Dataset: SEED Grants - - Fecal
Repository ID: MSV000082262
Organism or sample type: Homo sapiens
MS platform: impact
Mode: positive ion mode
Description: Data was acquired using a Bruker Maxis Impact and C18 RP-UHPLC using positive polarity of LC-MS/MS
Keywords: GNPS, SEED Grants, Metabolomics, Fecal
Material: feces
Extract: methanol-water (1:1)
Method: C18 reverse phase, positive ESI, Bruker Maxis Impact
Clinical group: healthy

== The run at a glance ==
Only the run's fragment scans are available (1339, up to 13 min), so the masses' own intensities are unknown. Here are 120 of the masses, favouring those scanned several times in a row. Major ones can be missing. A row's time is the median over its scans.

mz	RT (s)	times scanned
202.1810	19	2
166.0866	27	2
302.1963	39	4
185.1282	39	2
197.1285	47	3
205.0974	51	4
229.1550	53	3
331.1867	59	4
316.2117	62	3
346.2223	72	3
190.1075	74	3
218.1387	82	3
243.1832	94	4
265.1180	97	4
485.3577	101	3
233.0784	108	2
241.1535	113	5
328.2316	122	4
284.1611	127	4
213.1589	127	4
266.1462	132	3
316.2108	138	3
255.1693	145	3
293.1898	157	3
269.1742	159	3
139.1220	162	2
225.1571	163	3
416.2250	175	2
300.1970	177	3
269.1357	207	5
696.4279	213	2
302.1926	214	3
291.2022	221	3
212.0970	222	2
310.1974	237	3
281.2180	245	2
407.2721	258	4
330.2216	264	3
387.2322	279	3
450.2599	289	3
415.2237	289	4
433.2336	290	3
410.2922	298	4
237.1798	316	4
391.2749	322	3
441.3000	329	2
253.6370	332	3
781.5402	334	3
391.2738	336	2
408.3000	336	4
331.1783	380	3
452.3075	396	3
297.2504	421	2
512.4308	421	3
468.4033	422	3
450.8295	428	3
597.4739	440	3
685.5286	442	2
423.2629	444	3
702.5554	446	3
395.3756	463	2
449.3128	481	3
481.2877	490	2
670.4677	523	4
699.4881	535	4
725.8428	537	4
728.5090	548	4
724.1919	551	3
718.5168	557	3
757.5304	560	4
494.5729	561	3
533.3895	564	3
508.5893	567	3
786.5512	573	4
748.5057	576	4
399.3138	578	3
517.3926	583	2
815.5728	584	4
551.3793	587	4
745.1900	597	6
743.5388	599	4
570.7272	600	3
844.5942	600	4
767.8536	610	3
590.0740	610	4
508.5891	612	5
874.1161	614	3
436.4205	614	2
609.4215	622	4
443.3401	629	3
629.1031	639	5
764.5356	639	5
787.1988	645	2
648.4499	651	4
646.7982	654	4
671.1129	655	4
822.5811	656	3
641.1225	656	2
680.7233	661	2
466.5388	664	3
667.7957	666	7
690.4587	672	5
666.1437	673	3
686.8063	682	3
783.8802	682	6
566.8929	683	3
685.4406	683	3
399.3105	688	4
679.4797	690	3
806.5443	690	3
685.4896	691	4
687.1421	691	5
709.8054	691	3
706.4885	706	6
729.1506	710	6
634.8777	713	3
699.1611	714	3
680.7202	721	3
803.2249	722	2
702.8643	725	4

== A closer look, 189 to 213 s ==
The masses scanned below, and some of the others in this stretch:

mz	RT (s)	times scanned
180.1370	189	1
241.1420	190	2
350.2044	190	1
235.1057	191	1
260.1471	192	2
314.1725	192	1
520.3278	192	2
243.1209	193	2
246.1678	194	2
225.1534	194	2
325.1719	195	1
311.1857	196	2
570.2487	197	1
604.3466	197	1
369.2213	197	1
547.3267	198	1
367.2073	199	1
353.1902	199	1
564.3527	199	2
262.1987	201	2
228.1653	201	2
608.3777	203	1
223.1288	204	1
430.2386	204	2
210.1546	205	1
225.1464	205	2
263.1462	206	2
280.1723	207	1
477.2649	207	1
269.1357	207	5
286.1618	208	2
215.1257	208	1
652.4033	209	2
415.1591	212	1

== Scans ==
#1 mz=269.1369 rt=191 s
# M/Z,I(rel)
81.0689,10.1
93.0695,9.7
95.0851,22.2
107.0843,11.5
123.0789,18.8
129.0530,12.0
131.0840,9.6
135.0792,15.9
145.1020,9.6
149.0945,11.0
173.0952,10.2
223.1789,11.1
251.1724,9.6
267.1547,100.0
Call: Ion formula probably C14H21O5+. A better scan would help confirm this.
Annotated peaks: 81.0689 C6H9+ | 93.0695 C7H9+ | 95.0851 C7H11+ | 107.0843 C8H11+ | 123.0789 C8H11O+ | 129.0530 C6H9O3+ | 131.0840 C10H11+ | 135.0792 C9H11O+ | 145.1020 C11H13+ | 149.0945 C10H13O+ | 173.0952 C12H13O+

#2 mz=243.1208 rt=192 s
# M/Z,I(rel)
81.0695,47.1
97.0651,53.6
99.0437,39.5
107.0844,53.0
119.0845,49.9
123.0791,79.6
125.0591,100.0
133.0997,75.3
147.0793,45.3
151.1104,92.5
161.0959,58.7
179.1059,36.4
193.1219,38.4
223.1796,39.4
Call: Ion formula probably C12H19O5+.
Annotated peaks: 81.0695 C6H9+ | 97.0651 C6H9O+ | 99.0437 C5H7O2+ | 107.0844 C8H11+ | 119.0845 C9H11+ | 123.0791 C8H11O+ | 125.0591 C7H9O2+ | 133.0997 C10H13+ | 147.0793 C10H11O+ | 151.1104 C10H15O+ (C2H4O4 lost) | 161.0959 C11H13O+ | 179.1059 C11H15O2+ (CH2O2 + H2O lost)

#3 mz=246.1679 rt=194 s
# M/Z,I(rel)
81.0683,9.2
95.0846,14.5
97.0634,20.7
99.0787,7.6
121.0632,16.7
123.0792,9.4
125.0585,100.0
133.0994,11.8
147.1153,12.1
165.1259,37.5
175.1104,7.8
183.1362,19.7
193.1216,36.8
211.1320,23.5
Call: Ion formula probably C12H24NO4+. A better scan would help confirm this.
Annotated peaks: 81.0683 C6H9+ | 95.0846 C7H11+ | 97.0634 C6H9O+ | 99.0787 C6H11O+ | 121.0632 C8H9O+ | 123.0792 C8H11O+ | 125.0585 C7H9O2+ | 133.0994 C10H13+ | 147.1153 C11H15+ | 165.1259 C11H17O+ | 175.1104 C12H15O+ | 183.1362 C11H19O2+ (CH5NO2 lost) | 193.1216 C12H17O2+ (2 H2O + NH3 lost) | 211.1320 C12H19O3+ (H2O + NH3 lost)

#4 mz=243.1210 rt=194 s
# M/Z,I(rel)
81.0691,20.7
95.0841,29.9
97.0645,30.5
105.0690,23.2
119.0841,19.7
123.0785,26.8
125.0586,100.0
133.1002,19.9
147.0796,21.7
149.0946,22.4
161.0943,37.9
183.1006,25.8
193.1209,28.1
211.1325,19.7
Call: Ion formula probably C12H19O5+.
Annotated peaks: 81.0691 C6H9+ | 95.0841 C7H11+ | 97.0645 C6H9O+ | 105.0690 C8H9+ | 119.0841 C9H11+ | 123.0785 C8H11O+ | 125.0586 C7H9O2+ | 133.1002 C10H13+ | 147.0796 C10H11O+ | 149.0946 C10H13O+ (C2H6O4 lost) | 161.0943 C11H13O+ | 183.1006 C10H15O3+ (C2H4O2 lost)

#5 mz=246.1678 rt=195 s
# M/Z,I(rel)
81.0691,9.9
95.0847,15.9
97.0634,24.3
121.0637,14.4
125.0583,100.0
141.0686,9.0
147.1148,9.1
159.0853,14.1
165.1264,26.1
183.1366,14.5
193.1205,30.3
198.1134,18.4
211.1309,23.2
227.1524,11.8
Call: C12H24NO4+; most likely C12H20O4 as [M+NH4]+. No structure assigned. A better scan would help confirm this.
Annotated peaks: 81.0691 C6H9+ | 95.0847 C7H11+ | 97.0634 C6H9O+ | 121.0637 C8H9O+ | 125.0583 C7H9O2+ | 147.1148 C11H15+ | 165.1264 C11H17O+ | 183.1366 C11H19O2+ (CH5NO2 lost) | 193.1205 C12H17O2+ (2 H2O + NH3 lost) | 198.1134 C10H16NO3+ | 211.1309 C12H19O3+ (H2O + NH3 lost)

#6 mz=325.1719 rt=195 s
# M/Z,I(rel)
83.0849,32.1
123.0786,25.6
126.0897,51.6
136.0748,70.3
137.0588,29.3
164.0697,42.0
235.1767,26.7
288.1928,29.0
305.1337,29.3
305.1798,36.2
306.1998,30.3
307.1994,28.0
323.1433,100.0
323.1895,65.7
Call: Low-mass fragments fit 83.0849 C6H11+.

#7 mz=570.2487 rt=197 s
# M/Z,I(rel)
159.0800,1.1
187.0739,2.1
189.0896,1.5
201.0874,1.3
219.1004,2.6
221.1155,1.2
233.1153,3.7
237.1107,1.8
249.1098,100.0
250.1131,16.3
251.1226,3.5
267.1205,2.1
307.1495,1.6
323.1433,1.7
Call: C27H40NO12+; most likely C27H36O12 as [M+NH4]+. No structure assigned. Class: Lignan glycosides.
Annotated peaks: 249.1098 C14H17O4+

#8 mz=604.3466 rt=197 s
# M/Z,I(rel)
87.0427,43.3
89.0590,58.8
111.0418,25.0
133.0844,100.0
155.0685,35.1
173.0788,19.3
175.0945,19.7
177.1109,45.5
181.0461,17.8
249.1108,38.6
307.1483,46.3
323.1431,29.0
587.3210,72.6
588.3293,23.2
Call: Mass differences fit NH3 to 587.3210. Low-mass fragments fit 89.0590 C4H9O2+, 87.0427 C4H7O2+. Formula candidates: C31H51NNaO9+, score 0.14; C28H50N3O11+, score 0.13.

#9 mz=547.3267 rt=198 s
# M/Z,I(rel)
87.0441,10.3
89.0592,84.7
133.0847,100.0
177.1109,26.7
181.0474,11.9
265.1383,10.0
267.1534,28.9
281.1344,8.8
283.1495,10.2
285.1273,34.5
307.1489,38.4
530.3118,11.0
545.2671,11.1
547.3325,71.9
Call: [M+H]+ of C24H50O13, probably dodecaethylene glycol, OCCOCCOCCOCCOCCOCCOCCOCCOCCOCCOCCOCCO. Class: Organooxygen compounds. A better scan would help confirm this.
Annotated peaks: 87.0441 C4H7O2+ | 89.0592 C4H9O2+ from *CCOCCO | 133.0847 C6H13O3+ from *CCOCCOCCO | 177.1109 C8H17O4+ from *CCOCCOCCOCCO | 181.0474 C9H9O4+ | 283.1495 C22H19+ | 547.3325 C24H51O13+ (precursor)
Chance of each structure for C24H50O13 [M+H]+: dodecaethylene glycol, OCCOCCOCCOCCOCCOCCOCCOCCOCCOCCOCCOCCO: 77% | OCCOCCOCCOCCOCCOCCCCOCCOCCOCCOCCOCCOO: 4% | not listed: 19%

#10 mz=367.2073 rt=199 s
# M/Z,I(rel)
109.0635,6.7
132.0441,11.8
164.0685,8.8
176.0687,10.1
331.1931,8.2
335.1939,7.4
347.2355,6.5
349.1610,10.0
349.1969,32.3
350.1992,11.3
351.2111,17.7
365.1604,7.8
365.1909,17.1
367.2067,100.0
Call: Mass differences fit H2O to 349.1969. Formula candidates: C15H31N2O8+, score 0.39.

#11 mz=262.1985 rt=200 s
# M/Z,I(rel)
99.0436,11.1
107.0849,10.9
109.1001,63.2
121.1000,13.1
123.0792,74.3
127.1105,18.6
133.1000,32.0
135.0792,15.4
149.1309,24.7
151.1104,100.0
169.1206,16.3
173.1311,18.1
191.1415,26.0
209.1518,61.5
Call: C13H28NO4+; most likely C13H24O4 as [M+NH4]+. No structure assigned.
Annotated peaks: 99.0436 C5H7O2+ | 107.0849 C8H11+ | 109.1001 C8H13+ | 121.1000 C9H13+ | 123.0792 C8H11O+ | 127.1105 C8H15O+ | 133.1000 C10H13+ | 135.0792 C9H11O+ | 149.1309 C11H17+ | 151.1104 C10H15O+ | 169.1206 C10H17O2+ | 173.1311 C13H17+ | 191.1415 C13H19O+ | 209.1518 C13H21O2+ (2 H2O + NH3 lost)
Chance of each structure for C13H24O4 [M+NH4]+: CC(=O)CCC(O)C1(C)CCC(C(C)(C)O)O1: 11% | not listed: 89%

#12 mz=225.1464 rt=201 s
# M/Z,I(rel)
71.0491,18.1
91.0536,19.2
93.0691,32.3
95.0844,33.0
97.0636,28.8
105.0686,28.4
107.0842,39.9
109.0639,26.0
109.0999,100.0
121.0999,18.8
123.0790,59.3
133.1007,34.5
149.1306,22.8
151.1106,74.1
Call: Composition C13H21O3+; not identified further.
Annotated peaks: 71.0491 C4H7O+ | 91.0536 C7H7+ | 93.0691 C7H9+ | 95.0844 C7H11+ | 97.0636 C6H9O+ | 105.0686 C8H9+ | 107.0842 C8H11+ | 109.0639 C7H9O+ | 109.0999 C8H13+ | 121.0999 C9H13+ | 123.0790 C8H11O+ | 133.1007 C10H13+ (C3H8O3 lost) | 149.1306 C11H17+ (C2H4O3 lost) | 151.1106 C10H15O+ (C3H6O2 lost)

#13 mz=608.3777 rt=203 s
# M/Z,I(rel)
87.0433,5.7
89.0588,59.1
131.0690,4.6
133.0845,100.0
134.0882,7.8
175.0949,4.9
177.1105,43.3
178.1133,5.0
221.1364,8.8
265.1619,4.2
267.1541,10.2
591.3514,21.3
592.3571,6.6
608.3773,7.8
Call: Mass differences fit NH3 to 591.3514. Low-mass fragments fit 89.0588 C4H9O2+, 87.0433 C4H7O2+.

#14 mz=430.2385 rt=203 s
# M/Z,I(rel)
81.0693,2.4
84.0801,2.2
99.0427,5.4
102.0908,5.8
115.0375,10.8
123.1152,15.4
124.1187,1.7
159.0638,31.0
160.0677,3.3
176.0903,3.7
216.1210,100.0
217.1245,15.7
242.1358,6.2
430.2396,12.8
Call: [M+H]+ of C21H35NO8, probably COC(=O)CCC(=O)OCCN1C(C)(C)CC(OC(=O)CCC(=O)OC)CC1(C)C. Class: Carboxylic acids and derivatives.
Annotated peaks: 99.0427 C5H7O2+ | 102.0908 C5H12NO+ | 115.0375 C5H7O3+ from *C(=O)CCC(=O)OC | 123.1152 C9H15+ | 159.0638 C7H11O4+ from *CCOC(=O)CCC(=O)OC | 216.1210 C10H18NO4+ | 242.1358 C12H20NO4+ | 430.2396 C21H36NO8+ (precursor)
Chance of each structure for C21H35NO8 [M+H]+: COC(=O)CCC(=O)OCCN1C(C)(C)CC(OC(=O)CCC(=O)OC)CC1(C)C: 78% | not listed: 22%

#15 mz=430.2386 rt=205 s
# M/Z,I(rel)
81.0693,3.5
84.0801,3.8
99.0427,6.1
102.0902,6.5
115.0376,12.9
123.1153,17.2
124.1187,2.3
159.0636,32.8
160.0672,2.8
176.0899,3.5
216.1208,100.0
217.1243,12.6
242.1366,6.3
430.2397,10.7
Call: [M+H]+ of C21H35NO8, probably COC(=O)CCC(=O)OCCN1C(C)(C)CC(OC(=O)CCC(=O)OC)CC1(C)C. Class: Carboxylic acids and derivatives.
Annotated peaks: 99.0427 C5H7O2+ | 102.0902 C5H12NO+ | 115.0376 C5H7O3+ from *C(=O)CCC(=O)OC | 123.1153 C9H15+ | 159.0636 C7H11O4+ from *CCOC(=O)CCC(=O)OC | 216.1208 C10H18NO4+ | 242.1366 C12H20NO4+ | 430.2397 C21H36NO8+ (precursor)
Chance of each structure for C21H35NO8 [M+H]+: COC(=O)CCC(=O)OCCN1C(C)(C)CC(OC(=O)CCC(=O)OC)CC1(C)C: 78% | not listed: 22%

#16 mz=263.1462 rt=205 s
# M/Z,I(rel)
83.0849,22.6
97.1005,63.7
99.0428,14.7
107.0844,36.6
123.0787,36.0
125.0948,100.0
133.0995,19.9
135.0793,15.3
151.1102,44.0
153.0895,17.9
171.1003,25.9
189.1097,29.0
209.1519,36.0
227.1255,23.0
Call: A weak lead: MG 9:1;O2, C12H22O6, [M+H]+. A better scan would help confirm this.
Annotated peaks: 83.0849 C6H11+ | 97.1005 C7H13+ | 99.0428 C5H7O2+ | 107.0844 C8H11+ | 123.0787 C8H11O+ | 125.0948 C8H13O+ | 133.0995 C10H13+ | 135.0793 C9H11O+ | 151.1102 C10H15O+ | 153.0895 C9H13O2+ | 171.1003 C9H15O3+ (C3H8O3 lost) | 189.1097 C9H17O4+ (C3H6O2 lost) | 227.1255 C12H19O4+ (2 H2O lost)

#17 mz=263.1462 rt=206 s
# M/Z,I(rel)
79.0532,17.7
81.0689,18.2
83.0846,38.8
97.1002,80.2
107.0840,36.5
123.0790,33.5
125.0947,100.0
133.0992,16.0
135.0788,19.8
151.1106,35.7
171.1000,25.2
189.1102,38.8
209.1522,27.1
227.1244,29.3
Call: A weak lead: MG 9:1;O2, C12H22O6, [M+H]+. A better scan would help confirm this.
Annotated peaks: 79.0532 C6H7+ | 81.0689 C6H9+ | 83.0846 C6H11+ | 97.1002 C7H13+ | 107.0840 C8H11+ | 123.0790 C8H11O+ | 125.0947 C8H13O+ | 133.0992 C10H13+ | 135.0788 C9H11O+ | 151.1106 C10H15O+ | 171.1000 C9H15O3+ (C3H8O3 lost) | 189.1102 C9H17O4+ (C3H6O2 lost)

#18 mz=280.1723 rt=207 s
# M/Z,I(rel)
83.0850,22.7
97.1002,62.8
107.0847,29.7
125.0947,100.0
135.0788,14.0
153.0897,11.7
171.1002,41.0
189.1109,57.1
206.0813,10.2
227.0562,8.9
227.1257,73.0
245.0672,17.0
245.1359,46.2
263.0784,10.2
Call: Appears at about the same time as scan 16, and the two masses fit one molecule, C12H22O6, as [M+H]+ there and [M+NH4]+ here. From this scan alone: Mass differences fit H2O + NH3 to 245.1359. Low-mass fragments fit 97.1002 C7H13+, 83.0850 C6H11+.

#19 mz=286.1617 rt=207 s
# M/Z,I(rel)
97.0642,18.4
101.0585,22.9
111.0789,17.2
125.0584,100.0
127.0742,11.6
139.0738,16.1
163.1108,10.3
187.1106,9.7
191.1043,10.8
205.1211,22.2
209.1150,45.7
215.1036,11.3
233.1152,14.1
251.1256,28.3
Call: Ion formula probably C14H24NO5+.
Annotated peaks: 97.0642 C6H9O+ | 101.0585 C5H9O2+ | 111.0789 C7H11O+ | 125.0584 C7H9O2+ | 127.0742 C7H11O2+ | 139.0738 C8H11O2+ | 163.1108 C11H15O+ | 187.1106 C13H15O+ | 191.1043 C12H15O2+ | 205.1211 C13H17O2+ | 209.1150 C12H17O3+ (C2H7NO2 lost) | 215.1036 C14H15O2+ | 233.1152 C14H17O3+ (2 H2O + NH3 lost) | 251.1256 C14H19O4+ (H2O + NH3 lost)

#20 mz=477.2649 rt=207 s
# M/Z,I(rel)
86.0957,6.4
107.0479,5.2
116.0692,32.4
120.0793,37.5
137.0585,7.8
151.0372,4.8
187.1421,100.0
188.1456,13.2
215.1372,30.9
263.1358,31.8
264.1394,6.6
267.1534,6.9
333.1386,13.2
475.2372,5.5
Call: Low-mass fragments fit 116.0692 C5H10NO2+, 86.0957 C5H12N+.

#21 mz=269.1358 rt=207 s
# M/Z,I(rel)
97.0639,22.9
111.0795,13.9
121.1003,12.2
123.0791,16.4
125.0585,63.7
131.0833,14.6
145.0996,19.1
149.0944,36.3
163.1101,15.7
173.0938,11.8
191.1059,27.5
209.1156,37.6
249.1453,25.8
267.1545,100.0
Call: Ion formula probably C14H21O5+.
Annotated peaks: 97.0639 C6H9O+ | 111.0795 C7H11O+ | 121.1003 C9H13+ | 123.0791 C8H11O+ | 125.0585 C7H9O2+ | 131.0833 C10H11+ | 145.0996 C11H13+ | 149.0944 C10H13O+ | 163.1101 C11H15O+ | 173.0938 C12H13O+ | 191.1059 C12H15O2+ (C2H6O3 lost) | 209.1156 C12H17O3+ (C2H4O2 lost)

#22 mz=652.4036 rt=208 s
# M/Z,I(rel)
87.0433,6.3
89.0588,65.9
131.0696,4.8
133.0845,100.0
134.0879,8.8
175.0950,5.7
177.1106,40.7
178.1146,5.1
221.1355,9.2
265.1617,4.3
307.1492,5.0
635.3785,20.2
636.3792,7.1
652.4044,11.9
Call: Mass differences fit NH3 to 635.3785. Low-mass fragments fit 89.0588 C4H9O2+, 87.0433 C4H7O2+.

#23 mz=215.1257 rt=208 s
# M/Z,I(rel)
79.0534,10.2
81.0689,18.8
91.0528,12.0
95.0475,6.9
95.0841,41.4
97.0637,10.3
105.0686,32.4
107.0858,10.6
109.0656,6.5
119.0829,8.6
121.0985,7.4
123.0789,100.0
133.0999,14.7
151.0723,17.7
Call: C11H19O4+; most likely C11H18O4 as [M+H]+. No structure assigned.
Annotated peaks: 79.0534 C6H7+ | 81.0689 C6H9+ | 91.0528 C7H7+ | 95.0475 C6H7O+ | 95.0841 C7H11+ | 97.0637 C6H9O+ | 105.0686 C8H9+ | 107.0858 C8H11+ | 109.0656 C7H9O+ | 123.0789 C8H11O+ (C3H8O3 lost) | 133.0999 C10H13+

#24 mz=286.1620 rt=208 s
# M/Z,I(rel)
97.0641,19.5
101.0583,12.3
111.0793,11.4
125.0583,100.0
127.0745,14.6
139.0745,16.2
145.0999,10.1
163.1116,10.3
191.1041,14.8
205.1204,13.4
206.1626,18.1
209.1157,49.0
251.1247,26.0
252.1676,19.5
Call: Ion formula probably C14H24NO5+.
Annotated peaks: 97.0641 C6H9O+ | 101.0583 C5H9O2+ | 111.0793 C7H11O+ | 125.0583 C7H9O2+ | 127.0745 C7H11O2+ | 139.0745 C8H11O2+ | 145.0999 C11H13+ | 163.1116 C11H15O+ | 191.1041 C12H15O2+ | 205.1204 C13H17O2+ | 209.1157 C12H17O3+ (C2H7NO2 lost) | 251.1247 C14H19O4+ (H2O + NH3 lost)

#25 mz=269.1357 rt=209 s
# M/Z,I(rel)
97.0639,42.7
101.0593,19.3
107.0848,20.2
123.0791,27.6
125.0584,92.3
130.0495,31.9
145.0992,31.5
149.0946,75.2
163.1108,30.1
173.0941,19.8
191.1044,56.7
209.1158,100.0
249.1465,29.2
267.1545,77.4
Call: Ion formula probably C14H21O5+.
Annotated peaks: 97.0639 C6H9O+ | 101.0593 C5H9O2+ | 107.0848 C8H11+ | 123.0791 C8H11O+ | 125.0584 C7H9O2+ | 145.0992 C11H13+ | 149.0946 C10H13O+ | 163.1108 C11H15O+ | 173.0941 C12H13O+ | 191.1044 C12H15O2+ (C2H6O3 lost) | 209.1158 C12H17O3+ (C2H4O2 lost)

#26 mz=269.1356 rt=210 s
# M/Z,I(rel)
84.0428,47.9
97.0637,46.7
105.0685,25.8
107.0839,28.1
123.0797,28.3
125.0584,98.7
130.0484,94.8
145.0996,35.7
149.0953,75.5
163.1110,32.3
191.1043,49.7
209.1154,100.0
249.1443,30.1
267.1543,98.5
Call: Ion formula probably C14H21O5+.
Annotated peaks: 97.0637 C6H9O+ | 105.0685 C8H9+ | 107.0839 C8H11+ | 123.0797 C8H11O+ | 125.0584 C7H9O2+ | 145.0996 C11H13+ | 149.0953 C10H13O+ | 163.1110 C11H15O+ | 191.1043 C12H15O2+ (C2H6O3 lost) | 209.1154 C12H17O3+ (C2H4O2 lost)

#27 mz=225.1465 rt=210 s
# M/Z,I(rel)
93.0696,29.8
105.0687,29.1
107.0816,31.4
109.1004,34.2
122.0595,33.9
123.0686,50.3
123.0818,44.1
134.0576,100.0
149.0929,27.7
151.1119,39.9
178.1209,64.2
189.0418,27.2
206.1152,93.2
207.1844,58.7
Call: Composition C13H21O3+; not identified further. A better scan would help confirm this. Much of the strong signal is not assigned to this ion.

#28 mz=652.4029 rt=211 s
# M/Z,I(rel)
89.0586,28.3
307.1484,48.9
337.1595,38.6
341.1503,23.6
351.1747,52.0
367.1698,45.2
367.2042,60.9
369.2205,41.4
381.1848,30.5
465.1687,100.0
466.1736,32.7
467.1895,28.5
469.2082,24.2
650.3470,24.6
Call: Low-mass fragments fit 89.0586 C4H9O2+.

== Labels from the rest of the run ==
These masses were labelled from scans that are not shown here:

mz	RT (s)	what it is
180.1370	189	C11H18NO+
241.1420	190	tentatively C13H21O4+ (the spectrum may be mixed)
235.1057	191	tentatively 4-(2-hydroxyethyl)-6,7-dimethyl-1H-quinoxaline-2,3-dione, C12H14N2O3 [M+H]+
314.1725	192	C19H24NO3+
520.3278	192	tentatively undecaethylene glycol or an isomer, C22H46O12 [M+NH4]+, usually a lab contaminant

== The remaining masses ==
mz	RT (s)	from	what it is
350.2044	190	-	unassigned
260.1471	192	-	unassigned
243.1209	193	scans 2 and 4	tentatively C12H19O5+
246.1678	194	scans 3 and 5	probably C12H20O4 [M+NH4]+
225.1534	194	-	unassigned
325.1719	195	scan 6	unassigned
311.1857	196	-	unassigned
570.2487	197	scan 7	probably C27H36O12 [M+NH4]+
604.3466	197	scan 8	unassigned
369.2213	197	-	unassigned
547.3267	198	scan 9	likely dodecaethylene glycol, C24H50O13 [M+H]+, usually a lab contaminant
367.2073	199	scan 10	unassigned
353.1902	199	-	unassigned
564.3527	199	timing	probably [M+NH4]+ of the molecule that gives 547.3267 (likely dodecaethylene glycol), usually a lab contaminant
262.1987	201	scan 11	probably C13H24O4 [M+NH4]+
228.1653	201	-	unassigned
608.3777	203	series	probably an ethoxylated polymer, one of a series with steps of C2H4O
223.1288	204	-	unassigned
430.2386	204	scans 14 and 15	likely COC(=O)CCC(=O)OCCN1C(C)(C)CC(OC(=O)CCC(=O)OC)CC1(C)C, C21H35NO8 [M+H]+, usually a lab contaminant
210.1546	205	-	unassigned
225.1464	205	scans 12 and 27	C13H21O3+
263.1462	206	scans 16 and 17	tentatively MG 9:1;O2, C12H22O6 [M+H]+
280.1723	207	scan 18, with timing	probably [M+NH4]+ of the molecule that gives 263.1462 (tentatively MG 9:1;O2)
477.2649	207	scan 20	unassigned
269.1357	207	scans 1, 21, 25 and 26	tentatively C14H21O5+
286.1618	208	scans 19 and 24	tentatively C14H24NO5+
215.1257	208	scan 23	probably C11H18O4 [M+H]+
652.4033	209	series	probably an ethoxylated polymer, one of a series with steps of C2H4O
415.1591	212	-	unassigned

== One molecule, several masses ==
- At 198 s, 2 masses probably come from one molecule, likely dodecaethylene glycol (C24H50O13), usually a lab contaminant: 547.3267 [M+H]+ and 564.3527 [M+NH4]+.
- At 206 s, 2 masses probably come from one molecule, tentatively MG 9:1;O2 (C12H22O6): 263.1462 [M+H]+ and 280.1723 [M+NH4]+.